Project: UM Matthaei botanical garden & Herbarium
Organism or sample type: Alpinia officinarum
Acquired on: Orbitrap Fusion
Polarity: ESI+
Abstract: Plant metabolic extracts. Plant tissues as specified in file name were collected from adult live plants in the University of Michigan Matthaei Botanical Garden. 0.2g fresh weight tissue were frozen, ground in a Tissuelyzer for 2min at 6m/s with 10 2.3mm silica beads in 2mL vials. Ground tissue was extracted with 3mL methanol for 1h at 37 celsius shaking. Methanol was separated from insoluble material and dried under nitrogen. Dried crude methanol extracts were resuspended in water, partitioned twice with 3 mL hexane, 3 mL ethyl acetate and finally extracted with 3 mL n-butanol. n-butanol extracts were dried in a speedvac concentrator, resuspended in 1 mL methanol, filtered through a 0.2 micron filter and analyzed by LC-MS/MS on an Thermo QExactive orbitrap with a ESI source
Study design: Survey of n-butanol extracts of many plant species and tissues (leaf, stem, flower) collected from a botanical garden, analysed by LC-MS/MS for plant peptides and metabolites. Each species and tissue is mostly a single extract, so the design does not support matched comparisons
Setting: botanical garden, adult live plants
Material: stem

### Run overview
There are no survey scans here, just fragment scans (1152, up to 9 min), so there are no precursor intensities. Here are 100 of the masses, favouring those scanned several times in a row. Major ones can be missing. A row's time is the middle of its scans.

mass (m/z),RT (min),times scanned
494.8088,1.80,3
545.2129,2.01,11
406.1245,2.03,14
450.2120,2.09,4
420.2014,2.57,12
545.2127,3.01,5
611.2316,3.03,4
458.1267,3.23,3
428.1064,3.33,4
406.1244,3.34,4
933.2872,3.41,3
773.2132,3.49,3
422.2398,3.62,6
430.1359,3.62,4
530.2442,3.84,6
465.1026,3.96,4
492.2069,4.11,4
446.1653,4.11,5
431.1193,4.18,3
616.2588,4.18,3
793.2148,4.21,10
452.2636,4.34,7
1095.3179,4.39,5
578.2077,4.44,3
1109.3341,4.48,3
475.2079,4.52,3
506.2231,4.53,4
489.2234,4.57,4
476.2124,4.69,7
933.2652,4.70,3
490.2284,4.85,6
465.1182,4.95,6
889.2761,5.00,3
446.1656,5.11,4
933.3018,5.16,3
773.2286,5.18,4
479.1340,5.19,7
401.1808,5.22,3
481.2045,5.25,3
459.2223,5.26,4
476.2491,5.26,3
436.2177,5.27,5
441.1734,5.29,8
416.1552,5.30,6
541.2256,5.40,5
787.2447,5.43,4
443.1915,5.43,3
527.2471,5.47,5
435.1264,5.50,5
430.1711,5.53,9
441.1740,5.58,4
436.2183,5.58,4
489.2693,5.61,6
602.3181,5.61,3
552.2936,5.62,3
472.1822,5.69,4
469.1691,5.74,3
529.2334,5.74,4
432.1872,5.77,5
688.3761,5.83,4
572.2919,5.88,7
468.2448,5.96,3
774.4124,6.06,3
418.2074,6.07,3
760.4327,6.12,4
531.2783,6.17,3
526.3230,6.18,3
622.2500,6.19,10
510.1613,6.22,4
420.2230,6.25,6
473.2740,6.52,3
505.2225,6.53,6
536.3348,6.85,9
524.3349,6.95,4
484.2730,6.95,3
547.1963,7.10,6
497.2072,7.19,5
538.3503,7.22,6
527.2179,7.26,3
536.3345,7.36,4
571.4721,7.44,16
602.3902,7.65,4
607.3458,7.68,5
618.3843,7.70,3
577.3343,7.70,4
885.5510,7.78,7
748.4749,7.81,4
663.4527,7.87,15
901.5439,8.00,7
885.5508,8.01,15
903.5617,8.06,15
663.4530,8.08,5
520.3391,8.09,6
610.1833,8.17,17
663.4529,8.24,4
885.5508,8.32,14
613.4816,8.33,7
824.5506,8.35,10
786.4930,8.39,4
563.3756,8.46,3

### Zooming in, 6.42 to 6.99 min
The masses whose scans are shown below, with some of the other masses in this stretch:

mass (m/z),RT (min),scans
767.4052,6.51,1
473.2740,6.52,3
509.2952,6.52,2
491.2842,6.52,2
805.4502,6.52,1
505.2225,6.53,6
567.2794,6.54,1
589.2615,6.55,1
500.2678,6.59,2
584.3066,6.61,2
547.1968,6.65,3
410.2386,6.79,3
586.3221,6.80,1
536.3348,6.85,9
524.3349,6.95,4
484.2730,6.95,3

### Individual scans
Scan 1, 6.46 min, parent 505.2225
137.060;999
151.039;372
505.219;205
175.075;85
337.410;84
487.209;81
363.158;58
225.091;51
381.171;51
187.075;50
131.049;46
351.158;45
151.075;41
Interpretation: Fragment formulas: 363.158 C23H23O4+, 175.075 C11H11O2+, 151.039 C8H7O3+, 137.060 C8H9O2+. Best ion formula, uncertain: C30H33O7+. Estimated probability 0.51.

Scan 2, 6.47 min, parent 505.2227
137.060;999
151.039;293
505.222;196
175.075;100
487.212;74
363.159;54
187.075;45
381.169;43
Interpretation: Fragments: 151.039 C8H7O3+, 137.060 C8H9O2+. Best ion formula, uncertain: C30H33O7+. Estimated probability 0.51.

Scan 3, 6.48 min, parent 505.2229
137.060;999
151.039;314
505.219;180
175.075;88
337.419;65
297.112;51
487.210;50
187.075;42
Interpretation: Assigned product ions: 297.112 C18H17O4+, 175.075 C11H11O2+, 151.039 C8H7O3+, 137.060 C8H9O2+. Best ion formula, uncertain: C30H33O7+. Estimated probability 0.51.

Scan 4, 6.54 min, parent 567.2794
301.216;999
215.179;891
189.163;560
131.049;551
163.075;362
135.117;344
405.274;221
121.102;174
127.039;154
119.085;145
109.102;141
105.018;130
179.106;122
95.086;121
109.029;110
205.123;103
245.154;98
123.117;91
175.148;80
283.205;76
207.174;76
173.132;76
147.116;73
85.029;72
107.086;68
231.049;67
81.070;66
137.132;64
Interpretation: Fragment formulas: 301.216 C20H29O2+, 215.179 C16H23+, 189.163 C14H21+. [M+H]+ of C29H42O11; a weak lead is C=C1CCC2C(C)(COC3OC(COC(=O)CC(=O)O)C(O)C(O)C3O)CCCC2(C)C1CCC1=CCOC1=O or something close to it. Estimated probability 0.69.
Candidates for C29H42O11 [M+H]+, with the chance of each: C=C1CCC2C(C)(COC3OC(COC(=O)CC(=O)O)C(O)C(O)C3O)CCCC2(C)C1CCC1=CCOC1=O: 14% | something else: 86%

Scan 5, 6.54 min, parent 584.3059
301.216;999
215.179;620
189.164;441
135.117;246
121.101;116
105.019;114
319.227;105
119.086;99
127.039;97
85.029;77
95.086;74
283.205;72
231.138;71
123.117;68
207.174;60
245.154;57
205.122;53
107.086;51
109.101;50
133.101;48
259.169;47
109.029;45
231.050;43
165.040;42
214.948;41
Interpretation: Comes out with scan 4, and the two masses fit one molecule, C29H42O11, as [M+H]+ there and [M+NH4]+ here. Assigned product ions: 301.216 C20H29O2+, 215.179 C16H23+, 189.164 C14H21+, 135.117 C10H15+. [M+NH4]+ of C29H42O11; a weak lead is C=C1CCC2C(C)(COC3OC(COC(=O)CC(=O)O)C(O)C(O)C3O)CCCC2(C)C1CCC1=CCOC1=O or something close to it. Estimated probability 0.59.

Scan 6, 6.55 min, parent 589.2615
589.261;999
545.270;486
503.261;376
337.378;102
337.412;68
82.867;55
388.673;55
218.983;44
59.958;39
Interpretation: Comes out with scan 4, and the two masses fit one molecule, C29H42O11, as [M+H]+ there and [M+Na]+ here. That would make the ion C29H42NaO11+.

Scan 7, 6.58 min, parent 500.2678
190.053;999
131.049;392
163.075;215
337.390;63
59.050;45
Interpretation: Tentative formulas, best first: C25H42NO7S+, score 0.13. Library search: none.

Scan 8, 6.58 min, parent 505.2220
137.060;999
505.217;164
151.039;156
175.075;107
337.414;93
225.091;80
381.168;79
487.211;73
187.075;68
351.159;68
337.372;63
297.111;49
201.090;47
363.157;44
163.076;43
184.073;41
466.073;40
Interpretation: Best ion formula, uncertain: C30H33O7+. Estimated probability 0.51.

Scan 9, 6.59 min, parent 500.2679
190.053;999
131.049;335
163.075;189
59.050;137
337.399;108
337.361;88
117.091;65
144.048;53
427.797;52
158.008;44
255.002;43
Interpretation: Fragments with one fitting formula: 117.091 C6H13O2+. Tentative formulas, best first: C25H42NO7S+, score 0.16. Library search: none.

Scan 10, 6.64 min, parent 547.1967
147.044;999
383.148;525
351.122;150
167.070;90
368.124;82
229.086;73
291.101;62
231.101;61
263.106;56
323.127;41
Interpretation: Fragments: 383.148 C22H23O6+, 351.122 C21H19O5+, 147.044 C9H7O2+. C31H31O9+; most likely C31H30O9 as [M+H]+. No structure assigned. Estimated probability 0.73.

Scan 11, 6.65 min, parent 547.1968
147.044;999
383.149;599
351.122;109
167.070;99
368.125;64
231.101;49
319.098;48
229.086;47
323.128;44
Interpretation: Fragment formulas: 383.149 C22H23O6+, 351.122 C21H19O5+, 319.098 C20H15O4+, 231.101 C14H15O3+, 167.070 C9H11O3+, 147.044 C9H7O2+. C31H31O9+; most likely C31H30O9 as [M+H]+. No structure assigned. Estimated probability 0.74.

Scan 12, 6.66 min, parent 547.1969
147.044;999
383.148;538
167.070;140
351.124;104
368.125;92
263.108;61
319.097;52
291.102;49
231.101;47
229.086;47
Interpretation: Assigned ions: 383.148 C22H23O6+, 351.124 C21H19O5+, 319.097 C20H15O4+, 263.108 C18H15O2+, 167.070 C9H11O3+, 147.044 C9H7O2+. Composition C31H31O9+; not identified further. Estimated probability 0.92.

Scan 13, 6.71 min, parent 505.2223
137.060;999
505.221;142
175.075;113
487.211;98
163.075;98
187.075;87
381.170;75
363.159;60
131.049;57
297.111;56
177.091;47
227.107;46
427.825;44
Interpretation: Fragment formulas: 175.075 C11H11O2+, 137.060 C8H9O2+. Composition C30H33O7+; not identified further. Estimated probability 0.95.

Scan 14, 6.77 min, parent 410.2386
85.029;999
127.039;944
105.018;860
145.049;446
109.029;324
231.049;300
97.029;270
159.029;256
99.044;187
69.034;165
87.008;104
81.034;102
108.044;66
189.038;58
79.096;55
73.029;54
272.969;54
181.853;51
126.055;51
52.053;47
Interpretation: Assigned ions: 145.049 C6H9O4+, 127.039 C6H7O3+, 105.018 C3H5O4+, 85.029 C4H5O2+. C18H36NO9+; most likely C18H32O9 as [M+NH4]+. No structure assigned. Estimated probability 0.97. Class: Fatty Acyls.
Candidates for C18H32O9 [M+NH4]+, with the chance of each: CCCCCCCCCOC1OC(COC(=O)CC(=O)O)C(O)C(O)C1O (in silico): 13% | something else: 87%

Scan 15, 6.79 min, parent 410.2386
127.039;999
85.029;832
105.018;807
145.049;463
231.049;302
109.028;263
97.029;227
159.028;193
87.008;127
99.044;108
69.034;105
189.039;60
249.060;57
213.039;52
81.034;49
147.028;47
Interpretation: Fragment formulas: 127.039 C6H7O3+, 105.018 C3H5O4+, 85.029 C4H5O2+. C18H36NO9+; most likely C18H32O9 as [M+NH4]+. No structure assigned. Estimated probability 0.97. Class: Fatty Acyls.
Candidates for C18H32O9 [M+NH4]+, with the chance of each: CCCCCCCCCOC1OC(COC(=O)CC(=O)O)C(O)C(O)C1O (in silico): 13% | something else: 87%

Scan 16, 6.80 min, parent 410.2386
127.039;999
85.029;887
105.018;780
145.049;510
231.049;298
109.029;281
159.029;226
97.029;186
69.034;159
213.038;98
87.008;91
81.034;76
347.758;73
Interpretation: Assigned product ions: 159.029 C6H7O5+, 145.049 C6H9O4+, 127.039 C6H7O3+, 109.029 C6H5O2+, 105.018 C3H5O4+, 85.029 C4H5O2+. C18H36NO9+; most likely C18H32O9 as [M+NH4]+. No structure assigned. Estimated probability 0.97.
Candidates for C18H32O9 [M+NH4]+, with the chance of each: CCCCCCCCCOC1OC(COC(=O)CC(=O)O)C(O)C(O)C1O (in silico): 13% | something else: 87%

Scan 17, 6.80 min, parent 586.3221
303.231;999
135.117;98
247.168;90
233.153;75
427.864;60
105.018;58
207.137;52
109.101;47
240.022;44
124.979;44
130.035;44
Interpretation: Best ion formula, uncertain: C29H48NO11+. Another ion of the same compound would help confirm this. Estimated probability 0.72.

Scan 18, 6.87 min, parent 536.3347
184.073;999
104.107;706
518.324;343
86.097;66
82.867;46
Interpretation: Mass differences fit H2O to 518.324. Assigned ions: 184.073 C5H15NO4P+, 104.107 C5H14NO+. Tentatively the lipid LPC 18:2;O (C26H50NO8P, [M+H]+). Estimated probability 0.94.

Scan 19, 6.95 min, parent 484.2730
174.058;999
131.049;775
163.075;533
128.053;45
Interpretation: Tentative formulas, best first: C25H42NO6S+, score 0.35. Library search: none.

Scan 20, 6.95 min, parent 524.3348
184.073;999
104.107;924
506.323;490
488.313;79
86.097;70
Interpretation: Assigned ions: 506.323 C25H49NO7P+, 488.313 C25H47NO6P+, 184.073 C5H15NO4P+, 104.107 C5H14NO+, 86.097 C5H12N+. C25H51NO8P+; most likely C25H50NO8P as [M+H]+. No structure assigned. Estimated probability 0.96. Class: Glycerophospholipids.

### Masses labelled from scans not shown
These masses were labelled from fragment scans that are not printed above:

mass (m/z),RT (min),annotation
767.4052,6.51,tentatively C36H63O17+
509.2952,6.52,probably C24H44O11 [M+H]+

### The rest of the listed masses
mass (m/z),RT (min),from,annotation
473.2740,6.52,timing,probably [M+H-2H2O]+ of the molecule that gives 509.2952 (C24H44O11)
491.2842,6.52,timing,probably [M+H-H2O]+ of the molecule that gives 509.2952 (C24H44O11)
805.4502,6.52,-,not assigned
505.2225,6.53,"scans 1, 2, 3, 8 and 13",tentatively C30H33O7+
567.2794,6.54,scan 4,"tentatively C=C1CCC2C(C)(COC3OC(COC(=O)CC(=O)O)C(O)C(O)C3O)CCCC2(C)C1CCC1=CCOC1=O or an isomer, C29H42O11 [M+H]+"
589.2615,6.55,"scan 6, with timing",probably [M+Na]+ of the molecule that gives 567.2794 (C29H42O11)
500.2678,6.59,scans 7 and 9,not assigned
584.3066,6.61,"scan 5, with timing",probably [M+NH4]+ of the molecule that gives 567.2794 (C29H42O11)
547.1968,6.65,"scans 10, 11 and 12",probably C31H30O9 [M+H]+
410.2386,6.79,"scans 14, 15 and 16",probably C18H32O9 [M+NH4]+
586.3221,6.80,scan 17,tentatively C29H48NO11+
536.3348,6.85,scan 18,"tentatively LPC 18:2;O, C26H50NO8P [M+H]+"
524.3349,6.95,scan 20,probably C25H50NO8P [M+H]+
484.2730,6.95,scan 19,not assigned

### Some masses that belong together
- At 6.52 min, 3 masses probably come from one molecule, C24H44O11: 509.2952 [M+H]+, 491.2842 [M+H-H2O]+ and 473.2740 [M+H-2H2O]+.
- At 6.54 min, 3 masses probably come from one molecule, tentatively C=C1CCC2C(C)(COC3OC(COC(=O)CC(=O)O)C(O)C(O)C3O)CCCC2(C)C1CCC1=CCOC1=O or an isomer (C29H42O11): 567.2794 [M+H]+, 589.2615 [M+Na]+ and 584.3066 [M+NH4]+.